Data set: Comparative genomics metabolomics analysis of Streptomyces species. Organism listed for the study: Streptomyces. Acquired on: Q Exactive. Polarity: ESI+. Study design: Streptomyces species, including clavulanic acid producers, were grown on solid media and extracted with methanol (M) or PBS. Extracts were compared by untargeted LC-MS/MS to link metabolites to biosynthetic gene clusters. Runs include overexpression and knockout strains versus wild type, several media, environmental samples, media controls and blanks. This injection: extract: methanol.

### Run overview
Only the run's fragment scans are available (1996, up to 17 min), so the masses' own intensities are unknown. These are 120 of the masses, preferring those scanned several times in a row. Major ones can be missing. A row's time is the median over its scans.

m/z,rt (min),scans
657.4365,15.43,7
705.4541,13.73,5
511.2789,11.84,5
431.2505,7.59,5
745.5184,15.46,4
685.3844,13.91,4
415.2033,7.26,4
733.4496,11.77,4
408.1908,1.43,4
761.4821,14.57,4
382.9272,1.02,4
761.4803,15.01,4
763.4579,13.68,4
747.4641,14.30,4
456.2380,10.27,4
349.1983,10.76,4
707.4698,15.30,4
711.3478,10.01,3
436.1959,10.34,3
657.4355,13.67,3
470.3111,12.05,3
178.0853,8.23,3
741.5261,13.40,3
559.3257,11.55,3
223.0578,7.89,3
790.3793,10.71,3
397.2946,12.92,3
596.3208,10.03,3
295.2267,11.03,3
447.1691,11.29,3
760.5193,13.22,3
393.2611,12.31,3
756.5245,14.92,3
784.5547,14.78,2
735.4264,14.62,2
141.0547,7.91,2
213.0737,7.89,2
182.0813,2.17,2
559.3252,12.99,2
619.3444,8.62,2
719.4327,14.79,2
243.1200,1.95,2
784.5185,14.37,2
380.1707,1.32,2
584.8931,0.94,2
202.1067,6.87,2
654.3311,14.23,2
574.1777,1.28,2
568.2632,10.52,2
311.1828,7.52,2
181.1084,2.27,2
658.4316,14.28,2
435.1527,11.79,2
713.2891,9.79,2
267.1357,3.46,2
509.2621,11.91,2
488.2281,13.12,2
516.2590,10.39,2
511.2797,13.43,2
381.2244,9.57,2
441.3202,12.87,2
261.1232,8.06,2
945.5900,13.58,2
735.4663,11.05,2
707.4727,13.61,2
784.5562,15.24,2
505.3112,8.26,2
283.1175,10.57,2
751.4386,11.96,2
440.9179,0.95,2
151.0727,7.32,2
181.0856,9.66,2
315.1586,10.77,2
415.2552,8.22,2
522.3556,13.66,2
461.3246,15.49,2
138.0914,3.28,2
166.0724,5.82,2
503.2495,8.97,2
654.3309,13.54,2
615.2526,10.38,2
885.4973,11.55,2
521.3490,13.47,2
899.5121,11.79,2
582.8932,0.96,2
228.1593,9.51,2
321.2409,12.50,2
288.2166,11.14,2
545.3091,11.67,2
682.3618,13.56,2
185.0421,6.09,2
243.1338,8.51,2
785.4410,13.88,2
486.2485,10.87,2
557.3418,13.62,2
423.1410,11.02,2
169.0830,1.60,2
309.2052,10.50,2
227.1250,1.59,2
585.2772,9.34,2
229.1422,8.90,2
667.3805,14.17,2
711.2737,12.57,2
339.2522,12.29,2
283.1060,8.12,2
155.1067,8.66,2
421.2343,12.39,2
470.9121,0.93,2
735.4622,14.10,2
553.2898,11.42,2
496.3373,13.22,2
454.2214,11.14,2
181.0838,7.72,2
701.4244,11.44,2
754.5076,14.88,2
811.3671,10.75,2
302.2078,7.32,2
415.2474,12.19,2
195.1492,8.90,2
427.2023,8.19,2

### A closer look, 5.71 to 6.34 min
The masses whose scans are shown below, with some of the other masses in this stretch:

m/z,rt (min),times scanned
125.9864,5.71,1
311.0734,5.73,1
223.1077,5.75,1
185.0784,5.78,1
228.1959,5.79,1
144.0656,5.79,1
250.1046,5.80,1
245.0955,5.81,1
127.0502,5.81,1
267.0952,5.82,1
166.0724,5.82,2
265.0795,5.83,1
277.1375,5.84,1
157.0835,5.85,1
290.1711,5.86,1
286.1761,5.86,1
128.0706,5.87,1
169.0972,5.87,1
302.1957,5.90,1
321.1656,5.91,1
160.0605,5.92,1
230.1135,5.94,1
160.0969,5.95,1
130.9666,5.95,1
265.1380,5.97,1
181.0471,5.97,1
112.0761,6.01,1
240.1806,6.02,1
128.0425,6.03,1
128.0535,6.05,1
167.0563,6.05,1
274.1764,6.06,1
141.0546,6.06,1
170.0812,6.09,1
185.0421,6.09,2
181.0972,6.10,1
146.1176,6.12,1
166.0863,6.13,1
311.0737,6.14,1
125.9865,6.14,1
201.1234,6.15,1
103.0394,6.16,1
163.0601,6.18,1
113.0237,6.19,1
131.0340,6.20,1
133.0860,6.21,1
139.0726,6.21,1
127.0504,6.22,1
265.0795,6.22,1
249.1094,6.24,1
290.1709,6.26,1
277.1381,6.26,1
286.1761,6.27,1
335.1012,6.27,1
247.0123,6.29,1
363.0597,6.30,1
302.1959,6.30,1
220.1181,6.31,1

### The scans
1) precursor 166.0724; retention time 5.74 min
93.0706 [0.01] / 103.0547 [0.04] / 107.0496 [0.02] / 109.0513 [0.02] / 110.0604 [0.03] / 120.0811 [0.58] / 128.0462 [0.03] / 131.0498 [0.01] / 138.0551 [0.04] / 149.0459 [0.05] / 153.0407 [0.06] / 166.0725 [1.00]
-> Ion formula probably C6H8N5O+.

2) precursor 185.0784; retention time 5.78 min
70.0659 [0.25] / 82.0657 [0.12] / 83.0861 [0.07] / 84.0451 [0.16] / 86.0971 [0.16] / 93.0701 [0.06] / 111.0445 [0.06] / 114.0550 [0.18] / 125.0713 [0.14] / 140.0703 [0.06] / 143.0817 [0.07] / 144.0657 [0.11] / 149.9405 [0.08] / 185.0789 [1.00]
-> Small ions: 144.0657 C6H10NO3+, 143.0817 C6H11N2O2+, 125.0713 C6H9N2O+, 114.0550 C5H8NO2+, 111.0445 C6H7O2+, 83.0861 C6H11+, 82.0657 C5H8N+.

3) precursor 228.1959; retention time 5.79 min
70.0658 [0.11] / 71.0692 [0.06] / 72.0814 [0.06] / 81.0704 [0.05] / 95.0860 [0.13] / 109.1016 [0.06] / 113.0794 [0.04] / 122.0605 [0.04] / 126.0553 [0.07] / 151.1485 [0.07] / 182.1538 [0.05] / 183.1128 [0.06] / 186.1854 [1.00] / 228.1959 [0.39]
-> C13H26NO2+; most likely C13H25NO2 as [M+H]+. No structure assigned. Confidence 0.88.
Possible structures for C13H25NO2 [M+H]+ (probability): N-(9-methyl-8-oxodecyl)acetamide, CC(=O)NCCCCCCCC(=O)C(C)C 0.14 | N-(10-oxoundecyl)acetamide, CC(=O)CCCCCCCCCNC(C)=O 0.13 | CCCC(O)CC1CCCC(CC(C)=O)N1 0.12 | N-(8-oxoundecyl)acetamide, CCCC(=O)CCCCCCCNC(C)=O 0.04 | none of these 0.57
Annotated peaks: 70.0658 C4H8N+ | 72.0814 C4H10N+ | 81.0704 C6H9+ | 95.0860 C7H11+ | 109.1016 C8H13+ | 151.1485 C11H19+ loss of C2H7NO2 | 182.1538 C11H20NO+ loss of C2H6O | 186.1854 C11H24NO+ loss of C2H2O | 228.1959 C13H26NO2+ precursor

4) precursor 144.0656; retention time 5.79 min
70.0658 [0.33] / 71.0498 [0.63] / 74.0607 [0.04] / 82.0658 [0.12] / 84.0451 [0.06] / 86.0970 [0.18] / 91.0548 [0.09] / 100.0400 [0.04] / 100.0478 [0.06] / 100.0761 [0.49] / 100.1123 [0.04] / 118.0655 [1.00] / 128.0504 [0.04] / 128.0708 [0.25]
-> Ion formula C6H10NO3+; adduct and structure open. Confidence 1.00.
Annotated peaks: 70.0658 C4H8N+ loss of C2H2O3 | 71.0498 C4H7O+ loss of C2H3NO2 | 82.0658 C5H8N+ loss of CH2O3 | 84.0451 C4H6NO+ loss of C2H4O2 | 100.0761 C5H10NO+ loss of CO2

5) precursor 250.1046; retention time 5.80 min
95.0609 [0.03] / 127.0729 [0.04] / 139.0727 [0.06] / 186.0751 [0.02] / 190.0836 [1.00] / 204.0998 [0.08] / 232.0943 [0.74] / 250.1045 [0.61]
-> Neutral losses: H2O to 232.0943, C2H4O2 to 190.0836. Ranked ion formulas (unconfirmed): C11H17NNaO4+ 0.46.

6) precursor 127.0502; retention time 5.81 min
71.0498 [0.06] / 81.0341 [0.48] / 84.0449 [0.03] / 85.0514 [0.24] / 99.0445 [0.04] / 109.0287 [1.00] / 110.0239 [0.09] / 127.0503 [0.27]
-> C5H7N2O2+; most likely C5H6N2O2 as [M+H]+. No structure assigned.

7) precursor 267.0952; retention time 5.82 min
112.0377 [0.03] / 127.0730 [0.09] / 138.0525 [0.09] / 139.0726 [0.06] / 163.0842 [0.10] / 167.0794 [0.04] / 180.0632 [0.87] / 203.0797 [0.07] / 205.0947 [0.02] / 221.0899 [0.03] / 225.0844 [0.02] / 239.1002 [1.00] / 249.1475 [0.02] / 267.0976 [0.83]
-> Neutral losses: CO to 239.1002. Ranked ion formulas (unconfirmed): C10H16N2NaO5+ 0.09.

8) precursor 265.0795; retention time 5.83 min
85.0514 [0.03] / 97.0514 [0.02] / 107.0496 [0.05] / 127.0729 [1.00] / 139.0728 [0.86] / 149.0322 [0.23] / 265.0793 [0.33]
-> Ion formula C10H14N2NaO5+; adduct and structure open. Confidence 0.98. Class: Pyrimidine nucleosides.
Annotated peaks: 107.0496 C7H7O+ | 139.0728 C6H12NaO2+ | 149.0322 C5H6N2NaO2+ | 265.0793 C10H14N2NaO5+ precursor

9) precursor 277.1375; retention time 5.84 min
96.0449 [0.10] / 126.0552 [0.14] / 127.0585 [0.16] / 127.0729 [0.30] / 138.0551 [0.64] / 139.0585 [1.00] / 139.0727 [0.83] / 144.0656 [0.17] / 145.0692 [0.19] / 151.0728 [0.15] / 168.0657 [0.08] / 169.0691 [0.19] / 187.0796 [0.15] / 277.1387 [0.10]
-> The ion at 139.0727 would be the monomer if this is a proton-bound dimer. Small ions: 144.0656 C6H10NO3+, 96.0449 C5H6NO+.

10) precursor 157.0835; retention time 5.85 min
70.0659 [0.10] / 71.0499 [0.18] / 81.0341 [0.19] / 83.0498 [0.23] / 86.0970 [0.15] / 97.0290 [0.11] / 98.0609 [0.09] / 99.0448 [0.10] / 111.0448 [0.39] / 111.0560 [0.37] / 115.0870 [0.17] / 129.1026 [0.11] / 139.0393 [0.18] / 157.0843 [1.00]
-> Small ions: 115.0870 C5H11N2O+, 111.0560 C5H7N2O+, 111.0448 C6H7O2+, 99.0448 C5H7O2+, 97.0290 C5H5O2+, 83.0498 C5H7O+, 81.0341 C5H5O+.

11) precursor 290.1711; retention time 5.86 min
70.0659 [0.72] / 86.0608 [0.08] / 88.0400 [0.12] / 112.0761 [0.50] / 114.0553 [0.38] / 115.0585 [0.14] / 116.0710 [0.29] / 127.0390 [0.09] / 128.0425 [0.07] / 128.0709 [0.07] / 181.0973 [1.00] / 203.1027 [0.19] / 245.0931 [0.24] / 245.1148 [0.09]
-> Ion formula probably C12H24N3O5+. Confidence 0.71.
Annotated peaks: 70.0659 C4H8N+ | 86.0608 C4H8NO+ | 88.0400 C3H6NO2+ | 112.0761 C6H10NO+ | 114.0553 C5H8NO2+ | 116.0710 C5H10NO2+ | 127.0390 C6H7O3+ | 128.0709 C6H10NO2+ | 181.0973 C9H13N2O2+ | 203.1027 C8H15N2O4+ loss of C4H9NO

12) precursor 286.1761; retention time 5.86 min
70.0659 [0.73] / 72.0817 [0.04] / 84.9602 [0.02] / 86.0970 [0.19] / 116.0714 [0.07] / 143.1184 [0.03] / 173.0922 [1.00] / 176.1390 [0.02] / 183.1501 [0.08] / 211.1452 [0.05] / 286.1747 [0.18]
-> [M+H]+ of C13H23N3O4; a weak lead is Ile-Pro-Gly, CCC(C)C(N)C(=O)N1CCCC1C(=O)NCC(=O)O or something close to it. Confidence 0.51. Class: Carboxylic acids and derivatives.
Annotated peaks: 70.0659 C4H8N+ | 72.0817 C4H10N+ | 86.0970 C5H12N+ | 116.0714 C5H10NO2+ | 173.0922 C7H13N2O3+ | 183.1501 C10H19N2O+ | 211.1452 C11H19N2O2+ loss of C2H5NO2 | 286.1747 C13H24N3O4+ precursor

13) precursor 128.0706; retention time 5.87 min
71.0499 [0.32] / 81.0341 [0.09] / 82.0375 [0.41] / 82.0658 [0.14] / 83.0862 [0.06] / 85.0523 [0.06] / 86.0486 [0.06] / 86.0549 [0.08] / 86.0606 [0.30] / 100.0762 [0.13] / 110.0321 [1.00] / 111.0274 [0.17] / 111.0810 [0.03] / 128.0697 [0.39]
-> Ion formula C6H10NO2+; adduct and structure open. This scan alone may not settle the call.

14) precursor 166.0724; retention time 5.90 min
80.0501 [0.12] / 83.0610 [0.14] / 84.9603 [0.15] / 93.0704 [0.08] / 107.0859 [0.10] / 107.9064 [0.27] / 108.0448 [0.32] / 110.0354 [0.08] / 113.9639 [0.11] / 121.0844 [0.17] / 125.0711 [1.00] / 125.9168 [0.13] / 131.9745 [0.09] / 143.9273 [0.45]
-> Ion formula probably C6H8N5O+. The call may need more than this one scan. Much of the strong signal is not assigned to this ion.

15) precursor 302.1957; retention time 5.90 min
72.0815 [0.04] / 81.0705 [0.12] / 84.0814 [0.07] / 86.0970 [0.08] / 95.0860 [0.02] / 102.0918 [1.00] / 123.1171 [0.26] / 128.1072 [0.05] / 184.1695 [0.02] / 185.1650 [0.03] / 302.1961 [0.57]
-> Tentatively CC1(C)CC(OC(=O)CCC(=O)O)CC(C)(C)N1CCO (C15H27NO5, [M+H]+). Confidence 0.54.
Possible structures for C15H27NO5 [M+H]+ (probability): CC1(C)CC(OC(=O)CCC(=O)O)CC(C)(C)N1CCO 0.54 | CC1(C)CC(O)CC(C)(C)N1CCOC(=O)CCC(=O)O 0.07 | CCON1C(C)(C)CC(OC(=O)CCC(=O)O)CC1(C)C 0.03 | none of these 0.36
Annotated peaks: 72.0815 C4H10N+ | 81.0705 C6H9+ | 84.0814 C5H10N+ | 86.0970 C5H12N+ | 102.0918 C5H12NO+ | 123.1171 C9H15+ | 128.1072 C7H14NO+ | 302.1961 C15H28NO5+ precursor

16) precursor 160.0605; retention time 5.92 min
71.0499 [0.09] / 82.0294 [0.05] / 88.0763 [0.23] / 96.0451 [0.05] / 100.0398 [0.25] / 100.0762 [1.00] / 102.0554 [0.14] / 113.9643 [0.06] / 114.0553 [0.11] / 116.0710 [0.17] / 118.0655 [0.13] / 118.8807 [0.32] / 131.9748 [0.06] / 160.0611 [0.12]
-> C6H10NO4+; most likely C6H9NO4 as [M+H]+. No structure assigned. Confidence 0.83.
Annotated peaks: 71.0499 C4H7O+ loss of C2H3NO3 | 82.0294 C4H4NO+ loss of C2H6O3 | 88.0763 C4H10NO+ loss of C2O3 | 96.0451 C5H6NO+ loss of CH2O2 + H2O | 100.0398 C4H6NO2+ loss of C2H4O2 | 102.0554 C4H8NO2+ loss of C2H2O2 | 114.0553 C5H8NO2+ loss of CH2O2 | 116.0710 C5H10NO2+ loss of CO2 | 160.0611 C6H10NO4+ precursor

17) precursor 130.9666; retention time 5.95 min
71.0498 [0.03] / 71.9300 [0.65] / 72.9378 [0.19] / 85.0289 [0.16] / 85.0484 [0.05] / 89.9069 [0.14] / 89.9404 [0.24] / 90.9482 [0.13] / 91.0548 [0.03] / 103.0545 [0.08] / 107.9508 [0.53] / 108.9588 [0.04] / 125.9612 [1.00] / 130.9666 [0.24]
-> Reads as inorganic or metal-containing ion. Confidence 0.80.

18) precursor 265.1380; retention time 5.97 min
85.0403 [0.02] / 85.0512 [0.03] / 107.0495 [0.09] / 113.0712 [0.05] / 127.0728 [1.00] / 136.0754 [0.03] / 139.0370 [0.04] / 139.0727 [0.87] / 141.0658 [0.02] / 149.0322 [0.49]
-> [M+H]+ of C7H12N12; a weak lead is Nc1nc(N)nc(NCNc2nc(N)nc(N)n2)n1 or something close to it. Confidence 0.51.
Possible structures for C7H12N12 [M+H]+ (probability): Nc1nc(N)nc(NCNc2nc(N)nc(N)n2)n1 0.40 | none of these 0.60

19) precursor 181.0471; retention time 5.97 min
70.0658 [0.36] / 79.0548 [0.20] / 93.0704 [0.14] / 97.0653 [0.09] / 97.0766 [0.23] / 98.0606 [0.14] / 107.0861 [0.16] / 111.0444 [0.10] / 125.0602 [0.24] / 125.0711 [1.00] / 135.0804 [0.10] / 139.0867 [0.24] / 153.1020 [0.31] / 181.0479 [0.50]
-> Small ions: 125.0602 C7H9O2+, 111.0444 C6H7O2+, 97.0653 C6H9O+, 79.0548 C6H7+.

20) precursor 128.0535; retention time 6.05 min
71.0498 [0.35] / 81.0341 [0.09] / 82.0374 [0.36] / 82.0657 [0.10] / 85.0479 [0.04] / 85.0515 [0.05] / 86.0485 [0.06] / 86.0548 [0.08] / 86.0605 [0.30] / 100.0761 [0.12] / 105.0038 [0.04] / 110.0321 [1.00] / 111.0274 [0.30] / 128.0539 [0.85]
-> Ion formula C5H7N2O2+; adduct and structure open. The selected precursor is its M+1 isotope peak.

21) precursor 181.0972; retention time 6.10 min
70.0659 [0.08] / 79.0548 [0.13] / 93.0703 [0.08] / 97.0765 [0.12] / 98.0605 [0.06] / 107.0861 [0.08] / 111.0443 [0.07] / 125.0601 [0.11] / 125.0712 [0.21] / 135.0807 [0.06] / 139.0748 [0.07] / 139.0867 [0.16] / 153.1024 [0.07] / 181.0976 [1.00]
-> Ion formula probably C9H13N2O2+. Confidence 0.78.
Annotated peaks: 70.0659 C4H8N+ | 79.0548 C6H7+ | 93.0703 C7H9+ loss of C2H4N2O2 | 97.0765 C5H9N2+ loss of C4H4O2 | 98.0605 C5H8NO+ loss of C4H5NO | 107.0861 C8H11+ loss of CH2N2O2 | 111.0443 C6H7O2+ loss of C3H6N2 | 125.0601 C7H9O2+ loss of C2H4N2 | 125.0712 C6H9N2O+ loss of C3H4O | 139.0748 C8H11O2+ loss of CH2N2 | 139.0867 C7H11N2O+ loss of C2H2O | 153.1024 C8H13N2O+ loss of CO | 181.0976 C9H13N2O2+ precursor

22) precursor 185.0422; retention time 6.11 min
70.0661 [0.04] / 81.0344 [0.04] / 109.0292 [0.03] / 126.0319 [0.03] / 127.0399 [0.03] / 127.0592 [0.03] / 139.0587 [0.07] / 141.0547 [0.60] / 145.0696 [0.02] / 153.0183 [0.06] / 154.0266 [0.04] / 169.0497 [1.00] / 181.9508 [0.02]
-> Ion formula probably C6H10NaO5+. Another ion of the same compound would help confirm this. Much of the strong signal is not assigned to this ion.

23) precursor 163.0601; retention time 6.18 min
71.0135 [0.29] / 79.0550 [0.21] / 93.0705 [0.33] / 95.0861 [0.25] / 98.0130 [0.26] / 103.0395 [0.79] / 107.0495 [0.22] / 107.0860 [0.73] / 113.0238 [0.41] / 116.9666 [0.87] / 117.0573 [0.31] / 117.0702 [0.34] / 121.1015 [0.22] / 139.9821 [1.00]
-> Ion formula C6H11O5+; adduct and structure open. Much of the strong signal is not assigned to this ion.

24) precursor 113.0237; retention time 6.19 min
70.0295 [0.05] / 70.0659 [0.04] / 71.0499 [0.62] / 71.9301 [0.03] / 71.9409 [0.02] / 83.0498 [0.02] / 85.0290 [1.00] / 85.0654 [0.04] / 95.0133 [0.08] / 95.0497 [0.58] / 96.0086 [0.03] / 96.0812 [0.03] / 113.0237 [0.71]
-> Ion formula probably C5H5O3+.

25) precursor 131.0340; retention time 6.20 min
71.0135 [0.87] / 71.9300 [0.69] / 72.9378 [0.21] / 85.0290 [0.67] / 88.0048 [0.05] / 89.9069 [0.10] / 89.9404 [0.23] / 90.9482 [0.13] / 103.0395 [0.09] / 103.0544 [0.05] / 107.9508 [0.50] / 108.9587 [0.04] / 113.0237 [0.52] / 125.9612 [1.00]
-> C5H7O4+; most likely C5H6O4 as [M+H]+. No structure assigned. Much of the strong signal is not assigned to this ion.

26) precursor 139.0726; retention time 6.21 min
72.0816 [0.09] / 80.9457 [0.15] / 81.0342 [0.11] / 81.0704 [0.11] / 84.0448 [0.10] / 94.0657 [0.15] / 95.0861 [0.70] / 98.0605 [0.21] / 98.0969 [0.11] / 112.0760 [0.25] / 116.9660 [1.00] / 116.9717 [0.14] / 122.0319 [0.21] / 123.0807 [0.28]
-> Ion formula probably C4H7N6+. Possibly formed in the source. Much of the strong signal is not assigned to this ion.

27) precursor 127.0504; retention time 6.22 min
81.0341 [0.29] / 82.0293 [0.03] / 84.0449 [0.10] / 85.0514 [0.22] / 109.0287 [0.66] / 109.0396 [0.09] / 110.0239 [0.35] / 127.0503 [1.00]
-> Ion formula C5H7N2O2+; adduct and structure open.

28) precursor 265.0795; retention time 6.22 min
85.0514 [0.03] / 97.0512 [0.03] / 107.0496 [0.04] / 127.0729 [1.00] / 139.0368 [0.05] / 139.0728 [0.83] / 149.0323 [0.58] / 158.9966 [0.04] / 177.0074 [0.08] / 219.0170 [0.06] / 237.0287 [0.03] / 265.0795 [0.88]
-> Ion formula C10H14N2NaO5+; adduct and structure open. Confidence 0.98. Class: Pyrimidine nucleosides.
Annotated peaks: 107.0496 C7H7O+ | 139.0368 C5H8NaO3+ | 139.0728 C6H12NaO2+ | 149.0323 C5H6N2NaO2+ | 265.0795 C10H14N2NaO5+ precursor

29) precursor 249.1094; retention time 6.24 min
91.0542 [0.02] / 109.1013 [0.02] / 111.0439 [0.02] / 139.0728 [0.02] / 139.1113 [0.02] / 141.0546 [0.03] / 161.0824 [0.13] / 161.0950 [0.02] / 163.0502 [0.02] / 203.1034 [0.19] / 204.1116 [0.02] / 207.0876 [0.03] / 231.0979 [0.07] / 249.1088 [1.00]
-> Ion formula probably C12H18NaO4+. Another ion of the same compound would help confirm this.

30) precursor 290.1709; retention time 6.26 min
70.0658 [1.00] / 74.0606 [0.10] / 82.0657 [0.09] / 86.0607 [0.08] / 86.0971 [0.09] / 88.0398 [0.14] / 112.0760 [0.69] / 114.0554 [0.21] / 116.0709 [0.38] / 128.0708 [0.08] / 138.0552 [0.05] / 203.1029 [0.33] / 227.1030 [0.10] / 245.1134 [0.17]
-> Ion formula probably C12H24N3O5+. Confidence 0.71.
Annotated peaks: 70.0658 C4H8N+ | 74.0606 C3H8NO+ | 82.0657 C5H8N+ | 86.0607 C4H8NO+ | 86.0971 C5H12N+ | 88.0398 C3H6NO2+ | 112.0760 C6H10NO+ | 114.0554 C5H8NO2+ | 116.0709 C5H10NO2+ | 128.0708 C6H10NO2+ | 138.0552 C7H8NO2+ | 203.1029 C8H15N2O4+ loss of C4H9NO | 227.1030 C10H15N2O4+ | 245.1134 C10H17N2O5+ loss of C2H7N

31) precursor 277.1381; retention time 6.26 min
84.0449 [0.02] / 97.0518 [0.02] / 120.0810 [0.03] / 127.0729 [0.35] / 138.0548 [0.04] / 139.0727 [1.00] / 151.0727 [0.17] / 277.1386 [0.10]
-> Ion formula probably C8H13N12+. Another ion of the same compound would help confirm this. Confidence 0.61.

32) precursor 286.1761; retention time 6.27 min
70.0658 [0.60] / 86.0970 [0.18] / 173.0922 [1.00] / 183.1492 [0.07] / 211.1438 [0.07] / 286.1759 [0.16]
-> [M+H]+ of C13H23N3O4; a weak lead is Ile-Pro-Gly, CCC(C)C(N)C(=O)N1CCCC1C(=O)NCC(=O)O or something close to it. Confidence 0.51. Class: Carboxylic acids and derivatives.
Annotated peaks: 70.0658 C4H8N+ | 86.0970 C5H12N+ | 173.0922 C7H13N2O3+ | 183.1492 C10H19N2O+ | 211.1438 C11H19N2O2+ loss of C2H5NO2 | 286.1759 C13H24N3O4+ precursor

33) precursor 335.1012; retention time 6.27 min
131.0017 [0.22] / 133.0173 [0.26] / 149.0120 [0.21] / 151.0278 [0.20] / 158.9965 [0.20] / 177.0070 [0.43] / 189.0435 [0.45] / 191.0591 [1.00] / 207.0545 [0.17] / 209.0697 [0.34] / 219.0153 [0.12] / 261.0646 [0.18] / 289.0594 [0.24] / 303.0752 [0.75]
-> Neutral losses: CH4O to 303.0752, C2H6O to 289.0594, C6H10O4 to 189.0435.

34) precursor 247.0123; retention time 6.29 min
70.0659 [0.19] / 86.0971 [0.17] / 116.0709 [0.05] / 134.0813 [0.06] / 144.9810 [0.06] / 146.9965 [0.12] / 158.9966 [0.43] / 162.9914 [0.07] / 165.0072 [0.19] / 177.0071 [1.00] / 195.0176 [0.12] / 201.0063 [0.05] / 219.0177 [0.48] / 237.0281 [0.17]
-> Reads as metal adduct ion. Confidence 0.52.

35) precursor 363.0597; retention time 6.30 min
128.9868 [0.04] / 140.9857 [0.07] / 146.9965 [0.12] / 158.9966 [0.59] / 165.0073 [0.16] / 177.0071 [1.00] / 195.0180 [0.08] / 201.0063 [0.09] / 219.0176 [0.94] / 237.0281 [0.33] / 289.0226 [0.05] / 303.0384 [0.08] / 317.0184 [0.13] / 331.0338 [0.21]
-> Reads as metal adduct ion. Confidence 0.80.

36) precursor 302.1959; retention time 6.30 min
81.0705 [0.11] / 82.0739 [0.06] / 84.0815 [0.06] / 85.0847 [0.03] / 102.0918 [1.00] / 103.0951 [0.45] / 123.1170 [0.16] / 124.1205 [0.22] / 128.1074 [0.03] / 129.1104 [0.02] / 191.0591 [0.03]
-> Tentatively CC1(C)CC(OC(=O)CCC(=O)O)CC(C)(C)N1CCO (C15H27NO5, [M+H]+). Confidence 0.64.
Possible structures for C15H27NO5 [M+H]+ (probability): CC1(C)CC(OC(=O)CCC(=O)O)CC(C)(C)N1CCO 0.64 | CC1(C)CC(O)CC(C)(C)N1CCOC(=O)CCC(=O)O 0.05 | CCON1C(C)(C)CC(OC(=O)CCC(=O)O)CC1(C)C 0.04 | CC(O)N1C(C)(C)CC(OC(=O)CCC(=O)O)CC1(C)C 0.03 | none of these 0.24
Annotated peaks: 81.0705 C6H9+ | 84.0815 C5H10N+ | 102.0918 C5H12NO+ | 123.1170 C9H15+

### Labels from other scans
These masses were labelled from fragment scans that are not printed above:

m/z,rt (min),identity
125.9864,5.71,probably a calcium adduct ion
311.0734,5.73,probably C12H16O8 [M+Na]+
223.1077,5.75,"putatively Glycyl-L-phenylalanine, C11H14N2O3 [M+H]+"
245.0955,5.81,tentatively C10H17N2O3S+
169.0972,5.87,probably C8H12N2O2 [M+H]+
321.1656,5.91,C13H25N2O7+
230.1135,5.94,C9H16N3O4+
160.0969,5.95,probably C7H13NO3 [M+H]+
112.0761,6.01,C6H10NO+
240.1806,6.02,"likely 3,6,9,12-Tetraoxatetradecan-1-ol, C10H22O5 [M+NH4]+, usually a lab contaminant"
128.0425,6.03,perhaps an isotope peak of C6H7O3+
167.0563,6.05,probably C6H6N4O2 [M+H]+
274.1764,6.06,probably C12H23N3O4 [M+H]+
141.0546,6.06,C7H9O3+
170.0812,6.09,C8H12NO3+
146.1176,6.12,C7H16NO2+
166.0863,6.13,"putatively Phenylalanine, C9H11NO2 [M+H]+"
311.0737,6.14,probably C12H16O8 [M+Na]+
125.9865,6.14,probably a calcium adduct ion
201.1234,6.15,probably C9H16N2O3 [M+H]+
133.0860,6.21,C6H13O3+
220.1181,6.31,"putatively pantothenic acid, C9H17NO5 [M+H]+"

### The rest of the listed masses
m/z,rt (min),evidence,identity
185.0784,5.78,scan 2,not assigned
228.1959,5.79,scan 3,probably C13H25NO2 [M+H]+
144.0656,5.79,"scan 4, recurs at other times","C6H10NO3+ (perhaps background, or a peak's tail)"
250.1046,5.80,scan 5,not assigned
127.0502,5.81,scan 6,probably C5H6N2O2 [M+H]+
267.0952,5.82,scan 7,not assigned
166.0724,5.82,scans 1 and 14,tentatively C6H8N5O+
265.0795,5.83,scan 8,C10H14N2NaO5+
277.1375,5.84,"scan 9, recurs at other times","not assigned (perhaps background, or a peak's tail)"
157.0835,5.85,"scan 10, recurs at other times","not assigned (perhaps background, or a peak's tail)"
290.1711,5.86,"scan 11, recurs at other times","tentatively C12H24N3O5+ (perhaps background, or a peak's tail)"
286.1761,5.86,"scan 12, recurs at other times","tentatively Ile-Pro-Gly or an isomer, C13H23N3O4 [M+H]+ (perhaps background, or a peak's tail)"
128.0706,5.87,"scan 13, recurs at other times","probably C6H10NO2+ (perhaps background, or a peak's tail)"
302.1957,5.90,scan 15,"tentatively CC1(C)CC(OC(=O)CCC(=O)O)CC(C)(C)N1CCO, C15H27NO5 [M+H]+, usually a lab contaminant"
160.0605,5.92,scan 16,probably C6H9NO4 [M+H]+
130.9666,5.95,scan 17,probably an inorganic or metal-containing ion
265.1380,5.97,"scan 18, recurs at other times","tentatively Nc1nc(N)nc(NCNc2nc(N)nc(N)n2)n1 or an isomer, C7H12N12 [M+H]+, usually a lab contaminant (perhaps background, or a peak's tail)"
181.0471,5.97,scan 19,not assigned
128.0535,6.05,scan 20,perhaps an isotope peak of C5H7N2O2+
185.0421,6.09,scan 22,tentatively C6H10NaO5+ (the spectrum may be mixed)
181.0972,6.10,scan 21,tentatively C9H13N2O2+
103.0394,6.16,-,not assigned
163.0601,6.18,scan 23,probably C6H11O5+ (the spectrum may be mixed)
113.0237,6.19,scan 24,tentatively C5H5O3+
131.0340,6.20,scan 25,probably C5H6O4 [M+H]+ (the spectrum may be mixed)
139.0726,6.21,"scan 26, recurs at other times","tentatively C4H7N6+ (the spectrum may be mixed) (perhaps background, or a peak's tail)"
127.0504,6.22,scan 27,probably C5H7N2O2+
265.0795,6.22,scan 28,C10H14N2NaO5+
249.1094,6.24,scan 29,tentatively C12H18NaO4+
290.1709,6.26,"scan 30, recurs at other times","tentatively C12H24N3O5+ (perhaps background, or a peak's tail)"
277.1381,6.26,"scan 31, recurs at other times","tentatively C8H13N12+ (perhaps background, or a peak's tail)"
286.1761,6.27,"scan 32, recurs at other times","tentatively Ile-Pro-Gly or an isomer, C13H23N3O4 [M+H]+ (perhaps background, or a peak's tail)"
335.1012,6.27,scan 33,not assigned
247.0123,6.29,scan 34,probably a metal adduct ion
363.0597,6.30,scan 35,probably a metal adduct ion
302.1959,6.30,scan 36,"tentatively CC1(C)CC(OC(=O)CCC(=O)O)CC(C)(C)N1CCO, C15H27NO5 [M+H]+, usually a lab contaminant"